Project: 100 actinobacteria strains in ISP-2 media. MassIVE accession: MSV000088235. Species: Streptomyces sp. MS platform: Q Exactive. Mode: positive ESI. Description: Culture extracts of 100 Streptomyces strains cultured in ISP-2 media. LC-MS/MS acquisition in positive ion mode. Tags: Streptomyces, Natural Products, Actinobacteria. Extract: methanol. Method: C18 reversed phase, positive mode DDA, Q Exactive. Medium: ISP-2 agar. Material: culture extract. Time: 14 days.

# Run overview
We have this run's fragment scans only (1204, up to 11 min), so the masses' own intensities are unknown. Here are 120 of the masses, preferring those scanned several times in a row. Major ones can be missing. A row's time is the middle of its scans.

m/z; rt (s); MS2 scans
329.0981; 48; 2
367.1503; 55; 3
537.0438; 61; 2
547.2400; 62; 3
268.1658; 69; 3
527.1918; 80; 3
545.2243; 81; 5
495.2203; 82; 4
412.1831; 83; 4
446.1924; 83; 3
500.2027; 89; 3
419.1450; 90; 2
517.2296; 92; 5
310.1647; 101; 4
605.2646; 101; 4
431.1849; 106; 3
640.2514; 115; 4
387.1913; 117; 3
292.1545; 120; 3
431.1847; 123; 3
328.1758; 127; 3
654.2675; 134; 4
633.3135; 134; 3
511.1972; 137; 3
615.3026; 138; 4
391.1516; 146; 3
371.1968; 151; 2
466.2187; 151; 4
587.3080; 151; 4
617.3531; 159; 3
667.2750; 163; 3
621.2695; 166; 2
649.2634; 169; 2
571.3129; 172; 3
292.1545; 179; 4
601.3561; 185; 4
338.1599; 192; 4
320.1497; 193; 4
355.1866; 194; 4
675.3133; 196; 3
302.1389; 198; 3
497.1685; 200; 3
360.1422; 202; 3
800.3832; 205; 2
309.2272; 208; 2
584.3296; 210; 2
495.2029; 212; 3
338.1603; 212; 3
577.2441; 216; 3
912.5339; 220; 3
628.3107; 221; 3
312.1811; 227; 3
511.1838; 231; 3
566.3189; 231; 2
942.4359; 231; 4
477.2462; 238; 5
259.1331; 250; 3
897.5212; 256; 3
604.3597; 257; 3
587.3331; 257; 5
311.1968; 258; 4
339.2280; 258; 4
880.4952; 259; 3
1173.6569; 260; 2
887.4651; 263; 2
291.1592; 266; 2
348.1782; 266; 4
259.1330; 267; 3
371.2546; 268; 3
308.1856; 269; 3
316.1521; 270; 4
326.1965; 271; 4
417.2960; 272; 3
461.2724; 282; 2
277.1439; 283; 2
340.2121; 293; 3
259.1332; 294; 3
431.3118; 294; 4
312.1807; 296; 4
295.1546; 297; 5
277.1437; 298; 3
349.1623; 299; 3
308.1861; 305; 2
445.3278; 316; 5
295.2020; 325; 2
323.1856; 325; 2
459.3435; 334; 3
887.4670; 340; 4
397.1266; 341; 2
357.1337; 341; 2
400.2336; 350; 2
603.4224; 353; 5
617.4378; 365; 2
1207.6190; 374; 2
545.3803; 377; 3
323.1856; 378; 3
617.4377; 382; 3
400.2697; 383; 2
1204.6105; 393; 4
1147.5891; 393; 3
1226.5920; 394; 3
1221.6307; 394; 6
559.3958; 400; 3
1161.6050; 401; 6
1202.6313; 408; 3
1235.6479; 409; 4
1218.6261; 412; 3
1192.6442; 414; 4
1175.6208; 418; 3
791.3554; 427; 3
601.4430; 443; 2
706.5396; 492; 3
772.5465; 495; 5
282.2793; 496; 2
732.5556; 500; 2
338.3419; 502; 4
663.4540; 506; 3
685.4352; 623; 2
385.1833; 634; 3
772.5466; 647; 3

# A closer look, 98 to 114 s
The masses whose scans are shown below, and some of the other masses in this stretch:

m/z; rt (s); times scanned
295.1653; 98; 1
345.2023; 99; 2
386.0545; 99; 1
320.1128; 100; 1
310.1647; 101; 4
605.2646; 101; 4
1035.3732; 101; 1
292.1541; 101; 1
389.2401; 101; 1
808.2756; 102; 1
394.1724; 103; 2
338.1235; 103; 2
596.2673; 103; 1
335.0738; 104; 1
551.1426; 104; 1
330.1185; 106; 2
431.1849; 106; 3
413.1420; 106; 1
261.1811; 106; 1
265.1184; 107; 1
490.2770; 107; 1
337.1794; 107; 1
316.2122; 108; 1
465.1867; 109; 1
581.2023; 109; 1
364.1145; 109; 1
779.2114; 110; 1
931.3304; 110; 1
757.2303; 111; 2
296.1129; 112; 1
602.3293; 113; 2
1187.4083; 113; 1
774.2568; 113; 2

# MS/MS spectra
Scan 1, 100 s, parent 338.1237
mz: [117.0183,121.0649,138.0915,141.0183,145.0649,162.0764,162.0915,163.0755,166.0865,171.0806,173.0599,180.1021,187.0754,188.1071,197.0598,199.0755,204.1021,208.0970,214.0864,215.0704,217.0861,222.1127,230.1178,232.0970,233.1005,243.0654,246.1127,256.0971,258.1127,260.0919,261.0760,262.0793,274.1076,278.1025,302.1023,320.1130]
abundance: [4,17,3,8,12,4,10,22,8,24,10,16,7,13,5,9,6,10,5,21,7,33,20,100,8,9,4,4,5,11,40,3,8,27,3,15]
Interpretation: C16H20NO7+; most likely C16H19NO7 as [M+H]+. No structure assigned. (p = 0.86).
Fragment ions: m/z 320.1130 C16H18NO6+ (loss of H2O) | m/z 278.1025 C14H16NO5+ (loss of C2H4O2) | m/z 274.1076 C15H16NO4+ (loss of CH2O2 + H2O) | m/z 261.0760 C14H13O5+ (loss of C2H7NO2) | m/z 260.0919 C14H14NO4+ (loss of C2H6O3) | m/z 258.1127 C15H16NO3+ (loss of CH4O4) | m/z 246.1127 C14H16NO3+ (loss of C2H4O4) | m/z 243.0654 C14H11O4+ | m/z 232.0970 C13H14NO3+ | m/z 230.1178 C14H16NO2+ | m/z 222.1127 C12H16NO3+ | m/z 217.0861 C13H13O3+ | m/z 215.0704 C13H11O3+ | m/z 214.0864 C13H12NO2+ | m/z 208.0970 C11H14NO3+ | m/z 204.1021 C12H14NO2+ | m/z 199.0755 C13H11O2+ | m/z 197.0598 C13H9O2+ | m/z 188.1071 C12H14NO+ | m/z 187.0754 C12H11O2+ | m/z 180.1021 C10H14NO2+ | m/z 173.0599 C11H9O2+ | m/z 171.0806 C12H11O+ | m/z 166.0865 C9H12NO2+ | m/z 163.0755 C10H11O2+ | m/z 162.0915 C10H12NO+ | m/z 145.0649 C10H9O+ | m/z 141.0183 C6H5O4+ | m/z 121.0649 C8H9O+

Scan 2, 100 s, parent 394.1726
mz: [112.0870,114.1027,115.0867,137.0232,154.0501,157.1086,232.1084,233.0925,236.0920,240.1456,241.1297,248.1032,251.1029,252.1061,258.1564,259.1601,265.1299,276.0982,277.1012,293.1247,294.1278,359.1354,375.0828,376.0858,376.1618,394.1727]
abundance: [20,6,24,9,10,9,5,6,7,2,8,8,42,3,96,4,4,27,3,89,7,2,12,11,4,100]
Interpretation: C17H24N5O6+; most likely C17H23N5O6 as [M+H]+. No structure assigned. (p = 0.96).
Fragment ions: m/z 394.1727 C17H24N5O6+ precursor | m/z 376.1618 C17H22N5O5+ (loss of H2O) | m/z 293.1247 C13H17N4O4+ | m/z 276.0982 C13H14N3O4+ | m/z 258.1564 C10H20N5O3+ | m/z 251.1029 C12H15N2O4+ | m/z 248.1032 C12H14N3O3+ | m/z 241.1297 C10H17N4O3+ | m/z 236.0920 C12H14NO4+ | m/z 233.0925 C12H13N2O3+ | m/z 232.1084 C12H14N3O2+ | m/z 157.1086 C6H13N4O+ | m/z 154.0501 C7H8NO3+ | m/z 137.0232 C7H5O3+ | m/z 115.0867 C5H11N2O+ | m/z 114.1027 C5H12N3+ | m/z 112.0870 C5H10N3+

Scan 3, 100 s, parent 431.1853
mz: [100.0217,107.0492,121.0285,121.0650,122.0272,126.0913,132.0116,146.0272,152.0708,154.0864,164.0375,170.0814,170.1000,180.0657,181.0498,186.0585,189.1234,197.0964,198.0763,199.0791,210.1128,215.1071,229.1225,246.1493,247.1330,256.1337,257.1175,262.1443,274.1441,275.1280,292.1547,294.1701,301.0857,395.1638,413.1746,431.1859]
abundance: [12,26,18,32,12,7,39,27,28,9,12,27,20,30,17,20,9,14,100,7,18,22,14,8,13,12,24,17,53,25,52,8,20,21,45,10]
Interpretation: Reads as calcium adduct ion (CaC18H34N3O4Cl+). (p = 0.57)

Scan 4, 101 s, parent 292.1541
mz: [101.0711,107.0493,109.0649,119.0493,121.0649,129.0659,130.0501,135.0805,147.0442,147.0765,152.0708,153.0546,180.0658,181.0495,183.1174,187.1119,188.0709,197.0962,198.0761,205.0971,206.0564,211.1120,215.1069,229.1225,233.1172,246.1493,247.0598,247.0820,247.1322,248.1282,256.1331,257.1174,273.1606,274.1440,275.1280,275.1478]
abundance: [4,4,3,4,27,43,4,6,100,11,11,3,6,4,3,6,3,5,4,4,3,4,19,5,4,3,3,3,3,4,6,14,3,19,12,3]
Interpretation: The ion is C16H22NO4+. (p = 0.91).
Possible structures for C16H21NO4 [M+H]+ (probability): 0.19 O=C(O)CCCCCCNC(=O)C=Cc1ccc(O)cc1 | 0.81 something else
Fragment ions: m/z 275.1280 C16H19O4+ (loss of NH3) | m/z 274.1440 C16H20NO3+ (loss of H2O) | m/z 257.1174 C16H17O3+ (loss of H2O + NH3) | m/z 256.1331 C16H18NO2+ (loss of 2 H2O) | m/z 229.1225 C15H17O2+ (loss of CH5NO2) | m/z 215.1069 C14H15O2+ (loss of C2H7NO2) | m/z 211.1120 C15H15O+ | m/z 197.0962 C14H13O+ | m/z 187.1119 C13H15O+ | m/z 181.0495 C9H9O4+ | m/z 180.0658 C9H10NO3+ | m/z 152.0708 C8H10NO2+ | m/z 147.0442 C9H7O2+ | m/z 135.0805 C9H11O+ | m/z 130.0501 C5H8NO3+ | m/z 121.0649 C8H9O+

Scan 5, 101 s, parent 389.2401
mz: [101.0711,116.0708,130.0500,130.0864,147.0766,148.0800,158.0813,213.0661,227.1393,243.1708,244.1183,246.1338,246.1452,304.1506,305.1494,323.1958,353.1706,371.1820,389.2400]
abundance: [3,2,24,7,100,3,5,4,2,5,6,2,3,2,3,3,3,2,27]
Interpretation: C17H33N4O6+; most likely C17H32N4O6 as [M+H]+. No structure assigned. (p = 0.81).
Fragment ions: m/z 389.2400 C17H33N4O6+ precursor | m/z 244.1183 C11H18NO5+ | m/z 243.1708 C12H23N2O3+ | m/z 213.0661 C12H9N2O2+ | m/z 158.0813 C7H12NO3+ | m/z 147.0766 C5H11N2O3+ | m/z 130.0864 C6H12NO2+ | m/z 130.0500 C5H8NO3+

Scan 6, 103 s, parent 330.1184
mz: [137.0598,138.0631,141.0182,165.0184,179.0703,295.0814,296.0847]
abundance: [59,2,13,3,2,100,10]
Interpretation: The ion is C14H20NO8+. (p = 0.99).
Fragment ions: m/z 295.0814 C14H15O7+ (loss of H2O + NH3) | m/z 141.0182 C6H5O4+ | m/z 137.0598 C8H9O2+

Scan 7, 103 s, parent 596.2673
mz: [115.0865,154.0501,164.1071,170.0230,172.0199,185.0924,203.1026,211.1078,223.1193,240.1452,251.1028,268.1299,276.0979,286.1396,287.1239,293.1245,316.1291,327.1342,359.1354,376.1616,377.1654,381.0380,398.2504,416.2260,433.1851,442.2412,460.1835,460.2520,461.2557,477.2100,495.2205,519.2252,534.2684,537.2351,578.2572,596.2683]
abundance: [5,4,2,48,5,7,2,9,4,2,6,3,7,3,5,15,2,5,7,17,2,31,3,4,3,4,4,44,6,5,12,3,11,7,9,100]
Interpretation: Neutral losses: H2O to 578.2572. By mass alone: 154.0501 C7H8NO3+, 115.0865 C5H11N2O+.

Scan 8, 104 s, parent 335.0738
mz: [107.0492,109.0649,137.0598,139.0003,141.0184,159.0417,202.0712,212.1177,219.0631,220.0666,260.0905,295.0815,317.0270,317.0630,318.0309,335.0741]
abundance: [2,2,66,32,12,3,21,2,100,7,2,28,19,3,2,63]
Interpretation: C14H16NaO8+; most likely C14H16O8 as [M+Na]+. No structure assigned. (p = 0.98).
Fragment ions: m/z 335.0741 C14H16NaO8+ precursor | m/z 295.0815 C14H15O7+ (loss of HNaO) | m/z 219.0631 C10H12NaO4+ | m/z 141.0184 C6H5O4+ | m/z 139.0003 C4H4NaO4+ | m/z 137.0598 C8H9O2+

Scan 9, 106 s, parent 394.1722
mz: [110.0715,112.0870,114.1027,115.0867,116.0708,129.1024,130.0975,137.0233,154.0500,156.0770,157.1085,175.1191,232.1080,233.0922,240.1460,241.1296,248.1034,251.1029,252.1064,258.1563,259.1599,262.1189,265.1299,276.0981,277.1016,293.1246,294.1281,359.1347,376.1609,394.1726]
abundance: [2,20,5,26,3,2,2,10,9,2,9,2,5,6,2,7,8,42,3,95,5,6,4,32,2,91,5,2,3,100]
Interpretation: C17H24N5O6+; most likely C17H23N5O6 as [M+H]+. No structure assigned. (p = 0.96).
Fragment ions: m/z 394.1726 C17H24N5O6+ precursor | m/z 293.1246 C13H17N4O4+ | m/z 276.0981 C13H14N3O4+ | m/z 262.1189 C13H16N3O3+ | m/z 258.1563 C10H20N5O3+ | m/z 251.1029 C12H15N2O4+ | m/z 248.1034 C12H14N3O3+ | m/z 241.1296 C10H17N4O3+ | m/z 233.0922 C12H13N2O3+ | m/z 232.1080 C12H14N3O2+ | m/z 157.1085 C6H13N4O+ | m/z 154.0500 C7H8NO3+ | m/z 137.0233 C7H5O3+ | m/z 115.0867 C5H11N2O+ | m/z 114.1027 C5H12N3+ | m/z 112.0870 C5H10N3+

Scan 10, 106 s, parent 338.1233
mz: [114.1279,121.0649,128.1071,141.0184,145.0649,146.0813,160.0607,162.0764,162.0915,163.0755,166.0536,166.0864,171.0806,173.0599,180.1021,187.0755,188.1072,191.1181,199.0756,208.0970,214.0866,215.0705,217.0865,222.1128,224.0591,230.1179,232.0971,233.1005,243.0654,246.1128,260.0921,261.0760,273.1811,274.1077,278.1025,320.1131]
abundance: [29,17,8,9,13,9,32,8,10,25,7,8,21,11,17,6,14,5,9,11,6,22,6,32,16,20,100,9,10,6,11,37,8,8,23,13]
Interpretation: C16H20NO7+; most likely C16H19NO7 as [M+H]+. No structure assigned. (p = 0.83).
Fragment ions: m/z 320.1131 C16H18NO6+ (loss of H2O) | m/z 278.1025 C14H16NO5+ (loss of C2H4O2) | m/z 274.1077 C15H16NO4+ (loss of CH2O2 + H2O) | m/z 261.0760 C14H13O5+ (loss of C2H7NO2) | m/z 260.0921 C14H14NO4+ (loss of C2H6O3) | m/z 246.1128 C14H16NO3+ (loss of C2H4O4) | m/z 243.0654 C14H11O4+ | m/z 232.0971 C13H14NO3+ | m/z 230.1179 C14H16NO2+ | m/z 222.1128 C12H16NO3+ | m/z 217.0865 C13H13O3+ | m/z 215.0705 C13H11O3+ | m/z 214.0866 C13H12NO2+ | m/z 208.0970 C11H14NO3+ | m/z 199.0756 C13H11O2+ | m/z 188.1072 C12H14NO+ | m/z 187.0755 C12H11O2+ | m/z 180.1021 C10H14NO2+ | m/z 173.0599 C11H9O2+ | m/z 171.0806 C12H11O+ | m/z 166.0864 C9H12NO2+ | m/z 163.0755 C10H11O2+ | m/z 162.0915 C10H12NO+ | m/z 162.0764 C6H12NO4+ | m/z 160.0607 C6H10NO4+ | m/z 146.0813 C6H12NO3+ | m/z 145.0649 C10H9O+ | m/z 141.0184 C6H5O4+ | m/z 128.1071 C7H14NO+ | m/z 121.0649 C8H9O+

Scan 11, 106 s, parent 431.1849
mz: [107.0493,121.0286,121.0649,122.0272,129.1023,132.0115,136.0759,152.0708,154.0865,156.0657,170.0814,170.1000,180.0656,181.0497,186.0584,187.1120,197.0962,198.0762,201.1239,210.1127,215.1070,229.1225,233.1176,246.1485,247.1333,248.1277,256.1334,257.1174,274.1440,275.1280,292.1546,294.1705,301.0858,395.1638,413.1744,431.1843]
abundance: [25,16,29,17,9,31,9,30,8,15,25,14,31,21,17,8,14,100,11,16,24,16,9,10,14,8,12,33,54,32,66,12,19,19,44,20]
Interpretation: Reads as calcium adduct ion (CaC18H34N3O4Cl+). (p = 0.57)

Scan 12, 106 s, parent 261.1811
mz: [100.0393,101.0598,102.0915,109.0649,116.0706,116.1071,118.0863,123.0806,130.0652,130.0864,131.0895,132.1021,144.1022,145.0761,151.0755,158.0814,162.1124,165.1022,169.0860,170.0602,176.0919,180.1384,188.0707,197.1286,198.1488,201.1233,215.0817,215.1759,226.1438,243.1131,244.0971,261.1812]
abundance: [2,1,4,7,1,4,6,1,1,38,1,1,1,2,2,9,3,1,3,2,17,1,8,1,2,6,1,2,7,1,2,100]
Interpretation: C12H25N2O4+; most likely C12H24N2O4 as [M+H]+. No structure assigned. (p = 0.81).
Fragment ions: m/z 261.1812 C12H25N2O4+ precursor | m/z 226.1438 C12H20NO3+ (loss of H2O + NH3) | m/z 215.1759 C11H23N2O2+ (loss of CH2O2) | m/z 201.1233 C9H17N2O3+ (loss of C3H8O) | m/z 198.1488 C11H20NO2+ (loss of CH5NO2) | m/z 176.0919 C7H14NO4+ (loss of C5H11N) | m/z 169.0860 C9H13O3+ | m/z 162.1124 C7H16NO3+ (loss of C5H9NO) | m/z 158.0814 C7H12NO3+ | m/z 151.0755 C9H11O2+ | m/z 145.0761 C9H9N2+ | m/z 130.0864 C6H12NO2+ | m/z 118.0863 C5H12NO2+ | m/z 116.1071 C6H14NO+ | m/z 109.0649 C7H9O+ | m/z 102.0915 C5H12NO+ | m/z 100.0393 C4H6NO2+

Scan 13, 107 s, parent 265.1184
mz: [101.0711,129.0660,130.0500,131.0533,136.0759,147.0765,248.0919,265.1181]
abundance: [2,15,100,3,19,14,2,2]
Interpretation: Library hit: Phenylacetylglutamine; C13H16N2O4; [M+H]+; C(C(=O)NC(CCC(N)=O)C(=O)O)c1ccccc1.
Fragment ions: m/z 265.1181 C13H17N2O4+ precursor | m/z 248.0919 C13H14NO4+ (loss of NH3) | m/z 147.0765 C5H11N2O3+ | m/z 136.0759 C8H10NO+ | m/z 130.0500 C5H8NO3+ | m/z 129.0660 C5H9N2O2+ | m/z 101.0711 C4H9N2O+

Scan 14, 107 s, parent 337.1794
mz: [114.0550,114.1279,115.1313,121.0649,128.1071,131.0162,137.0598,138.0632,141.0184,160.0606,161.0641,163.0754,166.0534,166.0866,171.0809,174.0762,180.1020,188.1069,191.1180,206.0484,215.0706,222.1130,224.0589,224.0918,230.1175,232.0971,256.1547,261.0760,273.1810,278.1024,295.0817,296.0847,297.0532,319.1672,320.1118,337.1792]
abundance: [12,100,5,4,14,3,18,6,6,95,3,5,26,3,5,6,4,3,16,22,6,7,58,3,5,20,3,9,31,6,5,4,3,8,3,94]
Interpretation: Ranked ion formulas (unconfirmed): C14H29N2O5S+, score 0.85. Top candidate: [M+H]+ of C14H28N2O5S. Under C14H29N2O5S+: assigned ions: 319.1672 C14H27N2O4S+, 273.1810 C13H25N2O4+, 224.0589 C7H14NO5S+, 222.1130 C12H16NO3+, 215.0706 C5H15N2O5S+, 206.0484 C7H12NO4S+, 191.1180 C11H15N2O+, 180.1020 C10H14NO2+, 174.0762 C7H12NO4+, 171.0809 C12H11O+, 166.0534 C5H12NO3S+, 163.0754 C10H11O2+, 160.0606 C6H10NO4+, 141.0184 C6H5O4+, 137.0598 C8H9O2+, 128.1071 C7H14NO+, 114.1279 C7H16N+, 114.0550 C5H8NO2+.

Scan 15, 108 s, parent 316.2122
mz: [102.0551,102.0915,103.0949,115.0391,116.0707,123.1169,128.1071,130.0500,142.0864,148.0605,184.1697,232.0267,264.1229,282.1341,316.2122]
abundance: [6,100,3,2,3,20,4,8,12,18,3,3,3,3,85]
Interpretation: Tentative composition C16H30NO5+. (p = 0.84).
Possible structures for C16H29NO5 [M+H]+ (probability): 0.12 CC1(C)CC(OC(=O)CCCC(=O)O)CC(C)(C)N1CCO (in silico) | 0.88 something else
Fragment ions: m/z 316.2122 C16H30NO5+ precursor | m/z 148.0605 C5H10NO4+ | m/z 142.0864 C7H12NO2+ | m/z 130.0500 C5H8NO3+ | m/z 123.1169 C9H15+ | m/z 102.0915 C5H12NO+ | m/z 102.0551 C4H8NO2+

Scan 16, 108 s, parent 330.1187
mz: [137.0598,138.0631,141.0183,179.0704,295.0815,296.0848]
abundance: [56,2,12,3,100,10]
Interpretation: Comes out with scan 8, and together they fit one molecule, C14H16O8, as [M+Na]+ there and [M+NH4]+ here. So this ion is probably C14H20NO8+.
Fragment ions: m/z 295.0815 C14H15O7+ (loss of H2O + NH3) | m/z 141.0183 C6H5O4+ | m/z 137.0598 C8H9O2+

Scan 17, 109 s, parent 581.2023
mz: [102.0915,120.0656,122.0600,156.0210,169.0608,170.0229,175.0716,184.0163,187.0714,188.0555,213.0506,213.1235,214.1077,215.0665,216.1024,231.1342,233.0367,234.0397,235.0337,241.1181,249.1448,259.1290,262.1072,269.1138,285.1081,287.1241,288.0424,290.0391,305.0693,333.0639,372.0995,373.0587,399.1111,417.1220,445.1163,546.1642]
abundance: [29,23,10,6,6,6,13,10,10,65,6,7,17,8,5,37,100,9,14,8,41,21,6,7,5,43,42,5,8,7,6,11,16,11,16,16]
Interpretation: Neutral losses: H2O + NH3 to 546.1642. By mass alone: 169.0608 C7H9N2O3+, 120.0656 C4H10NO3+, 102.0915 C5H12NO+.

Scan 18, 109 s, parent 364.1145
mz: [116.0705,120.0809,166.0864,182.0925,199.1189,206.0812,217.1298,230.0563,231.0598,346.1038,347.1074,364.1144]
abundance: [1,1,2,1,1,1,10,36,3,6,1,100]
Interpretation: [M+H]+ of C16H17N3O7, probably 7,8-Didemethyl-8-hydroxy-5-deazariboflavin, O=c1nc2n(CC(O)C(O)C(O)CO)c3cc(O)ccc3cc-2c(=O)[nH]1. (p = 0.78).
Possible structures for C16H17N3O7 [M+H]+ (probability): 0.78 7,8-Didemethyl-8-hydroxy-5-deazariboflavin, O=c1nc2n(CC(O)C(O)C(O)CO)c3cc(O)ccc3cc-2c(=O)[nH]1 | 0.22 something else
Fragment ions: m/z 364.1144 C16H18N3O7+ precursor | m/z 346.1038 C16H16N3O6+ (loss of H2O) | m/z 230.0563 C11H8N3O3+ | m/z 166.0864 C9H12NO2+

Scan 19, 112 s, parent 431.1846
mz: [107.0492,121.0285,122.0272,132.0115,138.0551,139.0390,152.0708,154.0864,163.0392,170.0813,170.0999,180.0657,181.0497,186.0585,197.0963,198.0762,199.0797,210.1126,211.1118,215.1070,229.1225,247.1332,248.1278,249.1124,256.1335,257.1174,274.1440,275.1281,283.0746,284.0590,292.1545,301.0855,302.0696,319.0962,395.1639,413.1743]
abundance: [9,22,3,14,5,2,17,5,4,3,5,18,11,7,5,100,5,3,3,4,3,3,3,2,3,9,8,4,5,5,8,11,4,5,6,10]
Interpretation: Reads as calcium adduct ion (CaC18H34N3O4Cl+). (p = 0.57)

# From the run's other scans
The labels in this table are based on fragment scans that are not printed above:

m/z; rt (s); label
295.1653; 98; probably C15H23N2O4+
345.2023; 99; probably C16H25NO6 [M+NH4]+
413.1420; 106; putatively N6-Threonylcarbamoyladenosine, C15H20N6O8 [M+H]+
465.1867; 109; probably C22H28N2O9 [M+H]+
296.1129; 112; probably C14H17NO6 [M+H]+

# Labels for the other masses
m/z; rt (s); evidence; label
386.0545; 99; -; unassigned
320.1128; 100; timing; probably [M+H-H2O]+ of the molecule that gives 338.1235 (C16H19NO7)
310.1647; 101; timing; probably [M+H-H2O]+ of the molecule that gives 345.2023 (C16H25NO6)
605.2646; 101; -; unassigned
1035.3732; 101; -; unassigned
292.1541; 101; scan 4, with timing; probably [M+H-2H2O]+ of the molecule that gives 345.2023 (C16H25NO6)
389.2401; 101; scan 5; probably C17H32N4O6 [M+H]+
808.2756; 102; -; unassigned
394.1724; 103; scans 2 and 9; probably C17H23N5O6 [M+H]+
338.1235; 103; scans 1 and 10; probably C16H19NO7 [M+H]+
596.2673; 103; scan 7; unassigned
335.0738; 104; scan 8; probably C14H16O8 [M+Na]+
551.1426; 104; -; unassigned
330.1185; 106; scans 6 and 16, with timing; probably [M+NH4]+ of the molecule that gives 335.0738 (C14H16O8)
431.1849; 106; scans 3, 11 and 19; probably a calcium adduct ion
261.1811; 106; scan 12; probably C12H24N2O4 [M+H]+
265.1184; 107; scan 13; putatively Phenylacetylglutamine, C13H16N2O4 [M+H]+
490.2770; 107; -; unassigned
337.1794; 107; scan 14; unassigned
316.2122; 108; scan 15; tentatively C16H30NO5+
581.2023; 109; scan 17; unassigned
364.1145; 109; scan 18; likely 7,8-Didemethyl-8-hydroxy-5-deazariboflavin, C16H17N3O7 [M+H]+
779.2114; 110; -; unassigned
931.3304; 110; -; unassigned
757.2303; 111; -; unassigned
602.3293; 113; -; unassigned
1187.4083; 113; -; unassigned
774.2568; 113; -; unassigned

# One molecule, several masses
- At 99 s, 3 masses probably come from one molecule, C16H25NO6: 345.2023 [M+NH4]+, 310.1647 [M+H-H2O]+ and 292.1541 [M+H-2H2O]+.
- At 103 s, 2 masses probably come from one molecule, C16H19NO7: 338.1235 [M+H]+ and 320.1128 [M+H-H2O]+.
- At 104 s, 2 masses probably come from one molecule, C14H16O8: 335.0738 [M+Na]+ and 330.1185 [M+NH4]+.